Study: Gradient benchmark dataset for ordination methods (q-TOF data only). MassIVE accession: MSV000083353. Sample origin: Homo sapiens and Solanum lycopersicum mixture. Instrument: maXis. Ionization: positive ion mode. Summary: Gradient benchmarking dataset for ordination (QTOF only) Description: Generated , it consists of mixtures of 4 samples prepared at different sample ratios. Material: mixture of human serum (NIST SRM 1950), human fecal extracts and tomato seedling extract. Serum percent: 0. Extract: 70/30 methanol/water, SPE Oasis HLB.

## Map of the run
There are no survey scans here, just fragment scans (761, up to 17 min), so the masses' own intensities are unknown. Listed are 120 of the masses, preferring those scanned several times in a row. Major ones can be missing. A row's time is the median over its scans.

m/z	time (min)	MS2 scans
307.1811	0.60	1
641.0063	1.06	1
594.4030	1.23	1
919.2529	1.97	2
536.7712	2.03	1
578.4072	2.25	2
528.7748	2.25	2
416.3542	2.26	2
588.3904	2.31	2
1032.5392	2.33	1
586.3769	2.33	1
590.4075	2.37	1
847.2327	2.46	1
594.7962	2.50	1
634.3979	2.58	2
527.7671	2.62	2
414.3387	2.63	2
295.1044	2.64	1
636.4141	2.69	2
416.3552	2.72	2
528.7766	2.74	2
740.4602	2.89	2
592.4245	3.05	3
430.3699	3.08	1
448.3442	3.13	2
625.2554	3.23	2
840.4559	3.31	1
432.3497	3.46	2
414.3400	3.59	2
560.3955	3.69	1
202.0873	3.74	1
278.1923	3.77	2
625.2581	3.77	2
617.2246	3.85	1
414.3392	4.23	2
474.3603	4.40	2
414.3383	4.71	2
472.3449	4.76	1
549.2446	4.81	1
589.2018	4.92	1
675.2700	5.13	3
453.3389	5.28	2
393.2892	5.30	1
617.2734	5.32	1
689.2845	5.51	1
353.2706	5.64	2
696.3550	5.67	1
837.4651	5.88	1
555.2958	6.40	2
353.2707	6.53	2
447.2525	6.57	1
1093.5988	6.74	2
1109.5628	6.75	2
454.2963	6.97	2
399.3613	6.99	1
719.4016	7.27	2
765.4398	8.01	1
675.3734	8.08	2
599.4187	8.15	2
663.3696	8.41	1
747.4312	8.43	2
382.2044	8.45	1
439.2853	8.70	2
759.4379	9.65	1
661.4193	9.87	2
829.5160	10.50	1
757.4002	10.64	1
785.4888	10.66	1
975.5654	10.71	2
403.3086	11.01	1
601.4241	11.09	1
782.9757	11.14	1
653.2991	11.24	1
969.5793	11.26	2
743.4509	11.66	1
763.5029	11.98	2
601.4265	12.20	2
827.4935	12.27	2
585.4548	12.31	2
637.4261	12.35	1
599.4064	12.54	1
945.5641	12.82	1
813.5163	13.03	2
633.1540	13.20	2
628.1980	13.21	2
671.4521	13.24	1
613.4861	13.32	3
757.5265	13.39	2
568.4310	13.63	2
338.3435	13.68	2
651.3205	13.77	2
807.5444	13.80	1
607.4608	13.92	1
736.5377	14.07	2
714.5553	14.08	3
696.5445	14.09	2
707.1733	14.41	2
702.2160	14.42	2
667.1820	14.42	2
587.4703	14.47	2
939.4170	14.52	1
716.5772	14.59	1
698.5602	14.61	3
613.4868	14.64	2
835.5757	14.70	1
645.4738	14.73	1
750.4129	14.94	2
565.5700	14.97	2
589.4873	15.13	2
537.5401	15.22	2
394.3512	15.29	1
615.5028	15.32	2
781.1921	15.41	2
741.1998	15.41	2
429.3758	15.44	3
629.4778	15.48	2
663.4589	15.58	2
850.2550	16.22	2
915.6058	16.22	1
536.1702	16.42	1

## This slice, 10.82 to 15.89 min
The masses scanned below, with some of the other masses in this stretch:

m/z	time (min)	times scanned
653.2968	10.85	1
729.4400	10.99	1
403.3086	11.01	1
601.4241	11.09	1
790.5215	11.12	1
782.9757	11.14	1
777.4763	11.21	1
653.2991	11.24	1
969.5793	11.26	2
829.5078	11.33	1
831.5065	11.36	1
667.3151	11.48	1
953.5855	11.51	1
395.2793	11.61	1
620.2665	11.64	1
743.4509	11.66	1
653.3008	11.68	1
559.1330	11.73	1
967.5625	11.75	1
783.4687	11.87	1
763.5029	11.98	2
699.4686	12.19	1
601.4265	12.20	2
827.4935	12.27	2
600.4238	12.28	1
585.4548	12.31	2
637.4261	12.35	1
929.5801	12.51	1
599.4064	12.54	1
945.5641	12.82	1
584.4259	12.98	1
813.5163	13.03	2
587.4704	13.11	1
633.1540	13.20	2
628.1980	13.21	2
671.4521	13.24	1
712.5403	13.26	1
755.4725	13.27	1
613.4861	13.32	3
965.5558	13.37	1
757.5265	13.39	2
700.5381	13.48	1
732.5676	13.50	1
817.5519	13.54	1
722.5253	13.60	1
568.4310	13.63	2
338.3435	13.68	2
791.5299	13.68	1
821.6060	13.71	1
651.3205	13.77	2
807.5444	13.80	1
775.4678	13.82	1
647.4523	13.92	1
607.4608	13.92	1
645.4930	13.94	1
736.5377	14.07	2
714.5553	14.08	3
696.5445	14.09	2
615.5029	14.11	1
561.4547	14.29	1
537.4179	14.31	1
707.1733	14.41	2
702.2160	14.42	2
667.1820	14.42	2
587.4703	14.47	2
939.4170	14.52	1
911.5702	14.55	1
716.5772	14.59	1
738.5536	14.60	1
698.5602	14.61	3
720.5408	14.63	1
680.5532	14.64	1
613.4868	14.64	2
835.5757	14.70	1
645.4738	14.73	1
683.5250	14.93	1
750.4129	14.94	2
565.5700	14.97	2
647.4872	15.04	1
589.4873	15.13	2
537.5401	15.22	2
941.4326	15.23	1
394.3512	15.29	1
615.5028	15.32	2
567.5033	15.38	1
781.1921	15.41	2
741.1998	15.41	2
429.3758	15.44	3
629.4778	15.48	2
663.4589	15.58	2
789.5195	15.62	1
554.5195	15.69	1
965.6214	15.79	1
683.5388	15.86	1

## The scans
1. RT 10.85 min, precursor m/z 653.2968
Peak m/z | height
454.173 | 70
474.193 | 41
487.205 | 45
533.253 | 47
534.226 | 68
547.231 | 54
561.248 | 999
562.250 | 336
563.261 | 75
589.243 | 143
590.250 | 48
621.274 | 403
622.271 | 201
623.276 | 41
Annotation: Likely formula C37H40N4O7 ([M+H]+, ion C37H41N4O7+). Confidence 0.92. Class: Tetrapyrroles and derivatives.
Peaks:
  454.173 C27H24N3O4+
  474.193 C34H24N3+
  534.226 C34H32NO5+
  547.231 C33H31N4O4+
  561.248 C34H33N4O4+ loss of C3H8O3
  589.243 C35H33N4O5+

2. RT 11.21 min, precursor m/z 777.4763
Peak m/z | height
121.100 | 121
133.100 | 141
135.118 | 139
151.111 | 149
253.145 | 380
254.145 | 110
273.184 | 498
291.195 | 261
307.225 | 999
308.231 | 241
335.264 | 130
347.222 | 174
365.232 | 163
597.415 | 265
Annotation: Small ions: 133.100 C10H13+, 121.100 C9H13+.

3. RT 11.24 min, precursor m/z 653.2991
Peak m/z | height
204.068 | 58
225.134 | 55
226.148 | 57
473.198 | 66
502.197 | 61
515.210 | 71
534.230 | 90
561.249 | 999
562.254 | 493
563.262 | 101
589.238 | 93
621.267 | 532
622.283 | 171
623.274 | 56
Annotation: Likely formula C37H40N4O7 ([M+H]+, ion C37H41N4O7+). Confidence 0.91.
Possible structures for C37H40N4O7 [M+H]+ (probability):
  C=Cc1c2[nH]c(c1C)C=C1N=C(C(=C(O)C(=O)OC)C3=NC(=CC4=NC(=C2)C(C)=C4CC)C(C)=C3C(=O)OC)C(CCC(=O)OC)C1C: 0.14
  C=Cc1c(C)c2cc3nc(c4c5nc(cc6[nH]c(cc1[nH]2)c(C)c6CC)C(C)=C5C(=O)OC4(OC)C(=O)OC)C(CCC(=O)OC)C3C: 0.09
  C=CC1=C(C)C2=NC1=Cc1[nH]c(c(CC)c1C)C=C1N=C(C(C(=O)OC)=C1C)C(C(=O)OC)=C1N=C(C2=CO)C(C)C1CCC(=O)OC: 0.08
  not listed: 0.69
Peaks:
  225.134 C10H17N4O2+
  561.249 C34H33N4O4+ loss of C3H8O3
  563.262 C34H35N4O4+ loss of C3H6O3
  621.267 C36H37N4O6+ loss of CH4O

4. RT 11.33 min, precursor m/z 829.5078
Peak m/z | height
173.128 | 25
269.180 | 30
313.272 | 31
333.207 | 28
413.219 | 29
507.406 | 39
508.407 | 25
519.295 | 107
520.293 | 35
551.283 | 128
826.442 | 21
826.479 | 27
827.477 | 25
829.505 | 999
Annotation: Not annotated.

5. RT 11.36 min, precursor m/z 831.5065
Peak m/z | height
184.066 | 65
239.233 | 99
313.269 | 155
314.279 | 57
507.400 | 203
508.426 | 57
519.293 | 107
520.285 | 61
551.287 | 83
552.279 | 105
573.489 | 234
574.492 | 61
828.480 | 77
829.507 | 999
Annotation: Tentative composition C43H76O13P+.

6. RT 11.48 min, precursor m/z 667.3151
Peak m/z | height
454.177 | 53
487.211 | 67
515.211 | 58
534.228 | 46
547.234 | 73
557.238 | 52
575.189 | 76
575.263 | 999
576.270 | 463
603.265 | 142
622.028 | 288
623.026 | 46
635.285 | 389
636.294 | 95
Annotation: Likely formula C38H42N4O7 ([M+H]+, ion C38H43N4O7+). Confidence 0.92.
Peaks:
  454.177 C27H24N3O4+
  534.228 C34H32NO5+
  547.234 C33H31N4O4+
  557.238 C31H33N4O6+
  575.263 C35H35N4O4+ loss of C3H8O3
  635.285 C37H39N4O6+ loss of CH4O

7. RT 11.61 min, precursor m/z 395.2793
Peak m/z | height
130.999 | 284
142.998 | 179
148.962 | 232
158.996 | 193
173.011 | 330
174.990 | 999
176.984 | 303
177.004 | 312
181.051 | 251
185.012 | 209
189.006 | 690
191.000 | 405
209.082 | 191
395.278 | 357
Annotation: Small ions: 142.998 C5H3O5+.

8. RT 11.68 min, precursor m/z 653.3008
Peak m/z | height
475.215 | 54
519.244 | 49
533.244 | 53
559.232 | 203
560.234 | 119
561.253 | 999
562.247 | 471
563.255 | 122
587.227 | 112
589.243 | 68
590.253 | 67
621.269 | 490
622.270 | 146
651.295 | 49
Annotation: Likely formula C37H40N4O7 ([M+H]+, ion C37H41N4O7+). Confidence 0.93.
Possible structures for C37H40N4O7 [M+H]+ (probability):
  C=Cc1c2[nH]c(c1C)C=C1N=C(C(=C(O)C(=O)OC)C3=NC(=CC4=NC(=C2)C(C)=C4CC)C(C)=C3C(=O)OC)C(CCC(=O)OC)C1C: 0.14
  C=Cc1c(C)c2cc3nc(c4c5nc(cc6[nH]c(cc1[nH]2)c(C)c6CC)C(C)=C5C(=O)OC4(OC)C(=O)OC)C(CCC(=O)OC)C3C: 0.09
  C=CC1=C(C)C2=NC1=Cc1[nH]c(c(CC)c1C)C=C1N=C(C(C(=O)OC)=C1C)C(C(=O)OC)=C1N=C(C2=CO)C(C)C1CCC(=O)OC: 0.08
  not listed: 0.69
Peaks:
  519.244 C30H35N2O6+
  533.244 C34H33N2O4+
  559.232 C34H31N4O4+
  560.234 C31H34N3O7+ loss of C6H7N
  562.247 C35H34N2O5+•
  587.227 C35H31N4O5+
  589.243 C35H33N4O5+
  621.269 C36H37N4O6+ loss of CH4O

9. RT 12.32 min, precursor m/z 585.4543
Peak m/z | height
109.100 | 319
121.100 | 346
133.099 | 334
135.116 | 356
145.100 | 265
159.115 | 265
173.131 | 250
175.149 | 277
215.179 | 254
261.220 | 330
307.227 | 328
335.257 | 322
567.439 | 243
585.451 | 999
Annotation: Tentative composition C37H61O5+.
Peaks:
  135.116 C10H15+
  145.100 C11H13+
  159.115 C12H15+
  173.131 C13H17+
  175.149 C13H19+
  215.179 C16H23+
  261.220 C18H29O+
  307.227 C19H31O3+
  335.257 C21H35O3+
  567.439 C37H59O4+ loss of H2O
  585.451 precursor

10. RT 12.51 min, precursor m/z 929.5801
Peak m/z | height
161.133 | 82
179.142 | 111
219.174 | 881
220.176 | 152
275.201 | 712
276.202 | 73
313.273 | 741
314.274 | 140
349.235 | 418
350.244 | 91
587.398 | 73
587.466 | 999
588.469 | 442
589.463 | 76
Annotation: No annotation.

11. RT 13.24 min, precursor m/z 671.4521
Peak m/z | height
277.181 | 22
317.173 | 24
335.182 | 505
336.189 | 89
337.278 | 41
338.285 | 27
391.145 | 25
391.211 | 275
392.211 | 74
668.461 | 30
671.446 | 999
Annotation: Tentative composition C38H64NaO8+. Confidence 0.66.
Peaks:
  391.211 C22H31O6+
  671.446 precursor

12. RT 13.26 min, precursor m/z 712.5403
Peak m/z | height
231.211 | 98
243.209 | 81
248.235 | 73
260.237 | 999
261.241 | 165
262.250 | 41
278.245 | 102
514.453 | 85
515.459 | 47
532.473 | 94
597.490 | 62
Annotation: Likely formula C40H73NO9 ([M+H]+, ion C40H74NO9+). Confidence 0.96.
Peaks:
  231.211 C17H27+
  243.209 C18H27+
  248.235 C17H30N+
  260.237 C18H30N+
  515.459 C38H59+
  532.473 C34H62NO3+
  597.490 C39H65O4+

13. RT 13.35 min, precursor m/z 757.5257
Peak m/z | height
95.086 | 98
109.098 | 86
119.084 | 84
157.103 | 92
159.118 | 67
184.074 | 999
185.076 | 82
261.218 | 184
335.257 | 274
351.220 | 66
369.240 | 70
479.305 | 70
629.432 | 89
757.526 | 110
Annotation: Small ions: 95.086 C7H11+.

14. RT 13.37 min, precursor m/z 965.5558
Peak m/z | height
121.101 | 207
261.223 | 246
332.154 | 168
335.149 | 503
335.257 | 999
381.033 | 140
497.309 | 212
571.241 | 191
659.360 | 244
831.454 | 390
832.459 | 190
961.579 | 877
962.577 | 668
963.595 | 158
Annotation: Small ions: 121.101 C9H13+.

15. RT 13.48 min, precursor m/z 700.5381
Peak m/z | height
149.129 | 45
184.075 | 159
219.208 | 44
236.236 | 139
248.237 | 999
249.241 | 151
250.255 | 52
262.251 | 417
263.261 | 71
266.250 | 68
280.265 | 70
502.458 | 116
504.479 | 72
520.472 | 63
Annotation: Likely formula C39H73NO9 ([M+H]+, ion C39H74NO9+). Confidence 0.94.
Peaks:
  184.075 C12H10NO+
  236.236 C16H30N+
  248.237 C17H30N+
  262.251 C18H32N+
  502.458 C33H60NO2+
  504.479 C33H62NO2+
  520.472 C33H62NO3+

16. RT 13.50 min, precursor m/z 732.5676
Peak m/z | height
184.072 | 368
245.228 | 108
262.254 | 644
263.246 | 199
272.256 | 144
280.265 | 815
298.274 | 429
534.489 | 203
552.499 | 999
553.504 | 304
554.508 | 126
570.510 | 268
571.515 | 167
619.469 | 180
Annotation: Mass differences fit C6H10O5 to 570.510, C6H12O6 to 552.499.

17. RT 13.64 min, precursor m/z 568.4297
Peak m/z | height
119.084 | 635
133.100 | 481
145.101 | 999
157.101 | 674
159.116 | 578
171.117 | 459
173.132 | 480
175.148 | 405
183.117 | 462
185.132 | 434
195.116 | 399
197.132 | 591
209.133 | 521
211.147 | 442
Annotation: Small ions: 173.132 C13H17+, 171.117 C13H15+, 159.116 C12H15+, 157.101 C12H13+, 145.101 C11H13+, 119.084 C9H11+.

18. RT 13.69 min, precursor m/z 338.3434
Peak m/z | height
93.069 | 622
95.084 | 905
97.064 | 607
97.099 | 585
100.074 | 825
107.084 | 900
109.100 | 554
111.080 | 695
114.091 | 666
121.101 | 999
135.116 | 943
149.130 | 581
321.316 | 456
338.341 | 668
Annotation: Likely formula C22H43NO ([M+H]+, ion C22H44NO+). Confidence 0.97.
Peaks:
  93.069 C7H9+
  95.084 C7H11+
  97.064 C6H9O+
  109.100 C8H13+
  111.080 C7H11O+
  114.091 C6H12NO+
  121.101 C9H13+
  135.116 C10H15+
  321.316 C22H41O+ loss of NH3
  338.341 precursor

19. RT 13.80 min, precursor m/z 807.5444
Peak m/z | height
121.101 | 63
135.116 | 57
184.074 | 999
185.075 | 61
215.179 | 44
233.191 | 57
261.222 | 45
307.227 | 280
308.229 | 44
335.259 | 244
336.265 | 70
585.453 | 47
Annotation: Small ions: 135.116 C10H15+, 121.101 C9H13+.

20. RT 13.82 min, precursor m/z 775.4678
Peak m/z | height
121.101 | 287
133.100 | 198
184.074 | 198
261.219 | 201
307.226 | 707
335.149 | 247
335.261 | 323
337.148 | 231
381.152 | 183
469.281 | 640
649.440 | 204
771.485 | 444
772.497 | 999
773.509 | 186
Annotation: Small ions: 133.100 C10H13+, 121.101 C9H13+.

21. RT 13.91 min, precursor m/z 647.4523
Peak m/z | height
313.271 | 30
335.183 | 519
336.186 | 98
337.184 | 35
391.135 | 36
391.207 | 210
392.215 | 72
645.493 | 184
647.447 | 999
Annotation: Tentative composition C36H64NaO8+. Confidence 0.60.
Peaks:
  337.184 C15H29O8+
  391.207 C20H32NaO6+
  392.215 C20H33NaO6+•
  647.447 precursor

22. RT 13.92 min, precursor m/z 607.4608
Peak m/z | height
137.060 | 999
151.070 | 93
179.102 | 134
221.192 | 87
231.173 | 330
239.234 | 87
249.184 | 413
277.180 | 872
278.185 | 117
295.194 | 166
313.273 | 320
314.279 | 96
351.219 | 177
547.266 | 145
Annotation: Tentative composition C36H63O7+. Confidence 0.83.
Peaks:
  137.060 C8H9O2+
  231.173 C16H23O+
  249.184 C16H25O2+
  277.180 C17H25O3+
  313.273 C19H37O3+

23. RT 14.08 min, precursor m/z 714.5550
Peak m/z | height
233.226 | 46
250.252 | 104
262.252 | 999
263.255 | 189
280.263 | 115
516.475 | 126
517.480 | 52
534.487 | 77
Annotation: Likely formula C40H75NO9 ([M+H]+, ion C40H76NO9+). Confidence 0.99.
Peaks:
  233.226 C17H29+
  250.252 C17H32N+
  262.252 C18H32N+
  280.263 C18H34NO+
  516.475 C34H62NO2+
  534.487 C34H64NO3+

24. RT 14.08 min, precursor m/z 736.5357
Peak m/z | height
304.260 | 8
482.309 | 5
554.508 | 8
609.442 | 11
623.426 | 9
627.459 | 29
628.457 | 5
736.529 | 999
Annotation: Comes out with scan 23, and the two masses fit one molecule, C40H75NO9, as [M+H]+ there and [M+Na]+ here. That would make the ion C40H75NNaO9+.
Peaks:
  304.260 C18H35NNaO+
  736.529 precursor

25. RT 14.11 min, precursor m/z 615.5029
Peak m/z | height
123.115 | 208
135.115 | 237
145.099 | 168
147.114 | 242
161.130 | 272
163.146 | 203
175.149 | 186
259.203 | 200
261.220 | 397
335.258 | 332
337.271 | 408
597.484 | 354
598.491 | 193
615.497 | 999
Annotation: Tentative composition C39H67O5+.
Peaks:
  175.149 C13H19+
  261.220 C18H29O+
  335.258 C21H35O3+
  337.271 C21H37O3+
  597.484 C39H65O4+ loss of H2O
  598.491 C39H66O4+•
  615.497 precursor

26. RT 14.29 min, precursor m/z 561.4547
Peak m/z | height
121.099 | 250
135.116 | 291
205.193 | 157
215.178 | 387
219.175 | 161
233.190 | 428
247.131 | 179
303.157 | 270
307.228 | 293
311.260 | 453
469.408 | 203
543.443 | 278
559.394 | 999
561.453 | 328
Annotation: Composition C35H61O5+; not identified further. A better scan would help confirm this. Confidence 0.98.
Peaks:
  135.116 C10H15+
  205.193 C15H25+
  215.178 C16H23+
  219.175 C15H23O+
  233.190 C16H25O+
  247.131 C15H19O3+
  303.157 C18H23O4+
  543.443 C35H59O4+ loss of H2O
  561.453 precursor

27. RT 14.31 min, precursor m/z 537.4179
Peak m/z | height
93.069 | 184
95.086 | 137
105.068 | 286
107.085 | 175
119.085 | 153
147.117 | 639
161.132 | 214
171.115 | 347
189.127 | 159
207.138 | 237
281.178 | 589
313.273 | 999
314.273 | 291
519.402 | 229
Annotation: Tentative composition C32H57O6+.
Peaks:
  93.069 C7H9+
  95.086 C7H11+
  107.085 C8H11+
  119.085 C9H11+
  147.117 C11H15+
  161.132 C12H17+
  189.127 C13H17O+
  207.138 C13H19O2+
  313.273 C19H37O3+
  519.402 C32H55O5+ loss of H2O

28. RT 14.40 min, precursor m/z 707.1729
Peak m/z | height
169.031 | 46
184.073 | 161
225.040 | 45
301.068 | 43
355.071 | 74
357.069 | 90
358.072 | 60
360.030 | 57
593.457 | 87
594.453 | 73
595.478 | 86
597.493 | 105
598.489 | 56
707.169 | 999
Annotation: No confident match or formula.

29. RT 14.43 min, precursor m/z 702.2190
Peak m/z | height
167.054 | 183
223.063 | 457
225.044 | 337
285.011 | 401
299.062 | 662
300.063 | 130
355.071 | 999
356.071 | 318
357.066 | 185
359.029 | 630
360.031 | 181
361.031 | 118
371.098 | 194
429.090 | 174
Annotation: Reads as siloxane background ion. Confidence 0.95.

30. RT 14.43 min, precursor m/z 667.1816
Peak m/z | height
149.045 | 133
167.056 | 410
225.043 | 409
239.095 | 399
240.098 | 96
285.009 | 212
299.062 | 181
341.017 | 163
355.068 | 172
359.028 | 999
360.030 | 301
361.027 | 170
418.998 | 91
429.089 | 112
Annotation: Reads as siloxane background ion. Confidence 0.95.

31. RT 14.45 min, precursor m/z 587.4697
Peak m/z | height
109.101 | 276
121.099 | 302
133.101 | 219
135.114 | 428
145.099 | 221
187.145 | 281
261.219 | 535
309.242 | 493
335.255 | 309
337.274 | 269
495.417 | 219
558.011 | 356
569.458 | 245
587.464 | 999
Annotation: Tentative composition C37H63O5+.

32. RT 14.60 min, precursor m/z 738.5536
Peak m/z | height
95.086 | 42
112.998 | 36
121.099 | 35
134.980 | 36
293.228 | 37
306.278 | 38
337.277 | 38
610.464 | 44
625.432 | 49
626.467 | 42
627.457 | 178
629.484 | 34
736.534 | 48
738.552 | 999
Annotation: Likely the lipid HexCer 34:1;O3 (C40H77NO9, [M+Na]+). Another ion of the same compound would help confirm this. Confidence 0.89.
Peaks:
  95.086 C7H11+
  337.277 C24H35N+•
  738.552 precursor

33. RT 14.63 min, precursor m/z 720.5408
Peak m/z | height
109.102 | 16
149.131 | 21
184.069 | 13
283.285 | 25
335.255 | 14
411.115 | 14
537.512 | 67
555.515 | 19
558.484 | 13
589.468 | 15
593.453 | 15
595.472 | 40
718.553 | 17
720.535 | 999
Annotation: Lipid HexCer 34:2;O2 (C40H75NO8, [M+Na]+); chains and positions are not fixed. Another ion of the same compound would help confirm this. Confidence 0.91.
Peaks:
  149.131 C11H17+
  555.515 C38H67O2+
  558.484 C34H65NNaO3+
  589.468 C33H65O8+
  595.472 C39H63O4+
  720.535 precursor

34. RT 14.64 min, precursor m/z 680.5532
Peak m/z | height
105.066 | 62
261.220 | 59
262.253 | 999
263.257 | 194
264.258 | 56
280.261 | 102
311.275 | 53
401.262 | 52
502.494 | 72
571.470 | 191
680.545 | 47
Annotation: Likely formula C40H75NO8 ([M+H-H2O]+, ion C40H74NO7+). Confidence 0.90. Class: Sphingolipids.
Peaks:
  261.220 C18H29O+
  262.253 C18H32N+
  280.261 C18H34NO+
  502.494 C34H64NO+
  571.470 C37H63O4+
  680.545 precursor

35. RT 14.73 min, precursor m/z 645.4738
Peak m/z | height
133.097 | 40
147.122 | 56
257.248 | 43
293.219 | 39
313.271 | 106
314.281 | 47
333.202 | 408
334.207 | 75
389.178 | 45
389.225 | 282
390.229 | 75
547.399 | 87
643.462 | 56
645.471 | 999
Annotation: Tentative composition C37H66NaO7+. Confidence 0.61.
Peaks:
  257.248 C16H33O2+
  313.271 C19H37O3+
  333.202 C18H30NaO4+
  645.471 precursor

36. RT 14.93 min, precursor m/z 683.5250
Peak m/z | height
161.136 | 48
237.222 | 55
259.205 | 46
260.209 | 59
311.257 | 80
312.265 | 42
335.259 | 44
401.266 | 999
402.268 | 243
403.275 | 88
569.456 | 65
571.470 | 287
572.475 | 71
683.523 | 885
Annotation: Tentative composition C43H71O6+. A better scan would help confirm this. Confidence 0.60.
Peaks:
  259.205 C18H27O+
  311.257 C19H35O3+
  335.259 C21H35O3+
  401.266 C25H37O4+
  569.456 C37H61O4+
  571.470 C37H63O4+
  683.523 precursor

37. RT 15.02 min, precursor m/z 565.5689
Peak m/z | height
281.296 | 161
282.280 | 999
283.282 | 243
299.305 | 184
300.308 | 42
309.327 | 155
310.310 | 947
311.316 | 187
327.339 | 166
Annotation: Composition C36H73N2O2+; not identified further. A better scan would help confirm this.

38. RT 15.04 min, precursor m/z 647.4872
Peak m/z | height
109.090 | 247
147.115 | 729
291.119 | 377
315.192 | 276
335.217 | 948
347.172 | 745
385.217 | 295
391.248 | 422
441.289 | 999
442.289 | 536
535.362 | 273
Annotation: Tentative composition C37H68NaO7+. A better scan would help confirm this. Confidence 0.56.
Peaks:
  291.119 C14H20NaO5+
  315.192 C18H28NaO3+
  335.217 C18H32NaO4+
  385.217 C18H34NaO7+
  535.362 C29H52NaO7+

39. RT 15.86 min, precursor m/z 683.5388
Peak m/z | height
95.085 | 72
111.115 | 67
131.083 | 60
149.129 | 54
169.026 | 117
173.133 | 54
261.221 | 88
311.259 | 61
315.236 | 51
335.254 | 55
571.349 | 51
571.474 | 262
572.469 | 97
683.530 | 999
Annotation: Small ions: 173.133 C13H17+, 95.085 C7H11+.

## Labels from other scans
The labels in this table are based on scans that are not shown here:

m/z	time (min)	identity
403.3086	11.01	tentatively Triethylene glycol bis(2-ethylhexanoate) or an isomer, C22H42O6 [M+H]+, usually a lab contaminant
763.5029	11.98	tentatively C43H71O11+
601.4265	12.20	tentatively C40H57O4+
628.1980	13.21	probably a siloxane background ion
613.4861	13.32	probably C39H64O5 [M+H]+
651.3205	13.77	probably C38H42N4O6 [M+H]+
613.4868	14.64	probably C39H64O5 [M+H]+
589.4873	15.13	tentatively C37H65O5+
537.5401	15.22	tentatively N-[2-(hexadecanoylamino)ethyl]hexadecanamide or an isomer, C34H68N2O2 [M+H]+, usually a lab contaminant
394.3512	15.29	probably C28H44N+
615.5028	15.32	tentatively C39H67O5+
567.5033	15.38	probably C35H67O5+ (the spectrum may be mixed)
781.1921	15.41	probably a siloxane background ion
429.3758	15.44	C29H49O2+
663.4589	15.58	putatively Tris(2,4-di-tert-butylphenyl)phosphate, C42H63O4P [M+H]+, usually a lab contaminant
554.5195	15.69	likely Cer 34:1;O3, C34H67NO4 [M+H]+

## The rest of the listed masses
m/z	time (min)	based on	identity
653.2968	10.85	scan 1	probably C37H40N4O7 [M+H]+
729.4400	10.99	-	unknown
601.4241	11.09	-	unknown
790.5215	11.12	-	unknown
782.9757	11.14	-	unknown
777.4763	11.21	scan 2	unknown
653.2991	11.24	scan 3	probably C37H40N4O7 [M+H]+
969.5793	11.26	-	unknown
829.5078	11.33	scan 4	unknown
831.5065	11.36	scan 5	tentatively C43H76O13P+
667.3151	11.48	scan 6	probably C38H42N4O7 [M+H]+
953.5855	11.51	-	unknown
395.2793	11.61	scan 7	unknown
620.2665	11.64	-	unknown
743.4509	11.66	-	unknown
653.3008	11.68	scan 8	probably C37H40N4O7 [M+H]+
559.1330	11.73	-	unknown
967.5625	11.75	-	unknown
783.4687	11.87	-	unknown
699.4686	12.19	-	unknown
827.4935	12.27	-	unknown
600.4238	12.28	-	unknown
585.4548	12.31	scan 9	tentatively C37H61O5+
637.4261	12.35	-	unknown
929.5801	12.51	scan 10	unknown
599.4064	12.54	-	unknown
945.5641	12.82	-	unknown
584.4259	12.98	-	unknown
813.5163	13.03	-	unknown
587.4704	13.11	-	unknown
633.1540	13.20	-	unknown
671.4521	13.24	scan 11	tentatively C38H64NaO8+
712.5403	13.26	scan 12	probably C40H73NO9 [M+H]+
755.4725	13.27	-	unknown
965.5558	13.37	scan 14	unknown
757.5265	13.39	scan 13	unknown
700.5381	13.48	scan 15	probably C39H73NO9 [M+H]+
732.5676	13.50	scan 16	unknown
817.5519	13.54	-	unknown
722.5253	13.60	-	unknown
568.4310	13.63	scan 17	unknown
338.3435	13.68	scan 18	probably C22H43NO [M+H]+
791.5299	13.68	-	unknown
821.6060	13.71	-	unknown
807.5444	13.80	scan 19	unknown
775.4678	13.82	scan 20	unknown
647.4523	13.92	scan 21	tentatively C36H64NaO8+
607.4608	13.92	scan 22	tentatively C36H63O7+
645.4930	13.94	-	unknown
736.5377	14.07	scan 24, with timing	probably [M+Na]+ of the molecule that gives 714.5553 (C40H75NO9)
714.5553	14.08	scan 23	probably C40H75NO9 [M+H]+
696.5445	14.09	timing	probably [M+H-H2O]+ of the molecule that gives 714.5553 (C40H75NO9)
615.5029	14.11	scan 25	tentatively C39H67O5+
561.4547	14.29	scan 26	probably C35H61O5+
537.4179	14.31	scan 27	tentatively C32H57O6+
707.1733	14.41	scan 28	unknown
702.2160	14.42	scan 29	probably a siloxane background ion
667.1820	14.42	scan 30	probably a siloxane background ion
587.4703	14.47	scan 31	tentatively C37H63O5+
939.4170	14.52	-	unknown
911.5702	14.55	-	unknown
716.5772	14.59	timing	probably [M+H]+ of the molecule that gives 738.5536 (likely HexCer 34:1;O3)
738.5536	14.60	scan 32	likely HexCer 34:1;O3, C40H77NO9 [M+Na]+
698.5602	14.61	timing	probably [M+H]+ of the molecule that gives 720.5408 (likely HexCer 34:2;O2)
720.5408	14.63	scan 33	likely HexCer 34:2;O2, C40H75NO8 [M+Na]+
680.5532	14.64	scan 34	probably C40H75NO8 [M+H-H2O]+
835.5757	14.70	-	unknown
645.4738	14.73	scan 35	tentatively C37H66NaO7+
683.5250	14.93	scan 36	tentatively C43H71O6+
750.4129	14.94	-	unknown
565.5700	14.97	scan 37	probably C36H73N2O2+
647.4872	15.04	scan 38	tentatively C37H68NaO7+
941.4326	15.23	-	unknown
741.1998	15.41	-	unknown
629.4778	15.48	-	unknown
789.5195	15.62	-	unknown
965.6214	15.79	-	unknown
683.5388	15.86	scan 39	unknown

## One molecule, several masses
- At 14.08 min, 3 masses probably come from one molecule, C40H75NO9: 714.5553 [M+H]+, 736.5377 [M+Na]+ and 696.5445 [M+H-H2O]+.
- At 14.60 min, 2 masses probably come from one molecule, likely HexCer 34:1;O3 (C40H77NO9): 738.5536 [M+Na]+ and 716.5772 [M+H]+.
- At 14.63 min, 2 masses probably come from one molecule, likely HexCer 34:2;O2 (C40H75NO8): 720.5408 [M+Na]+ and 698.5602 [M+H]+.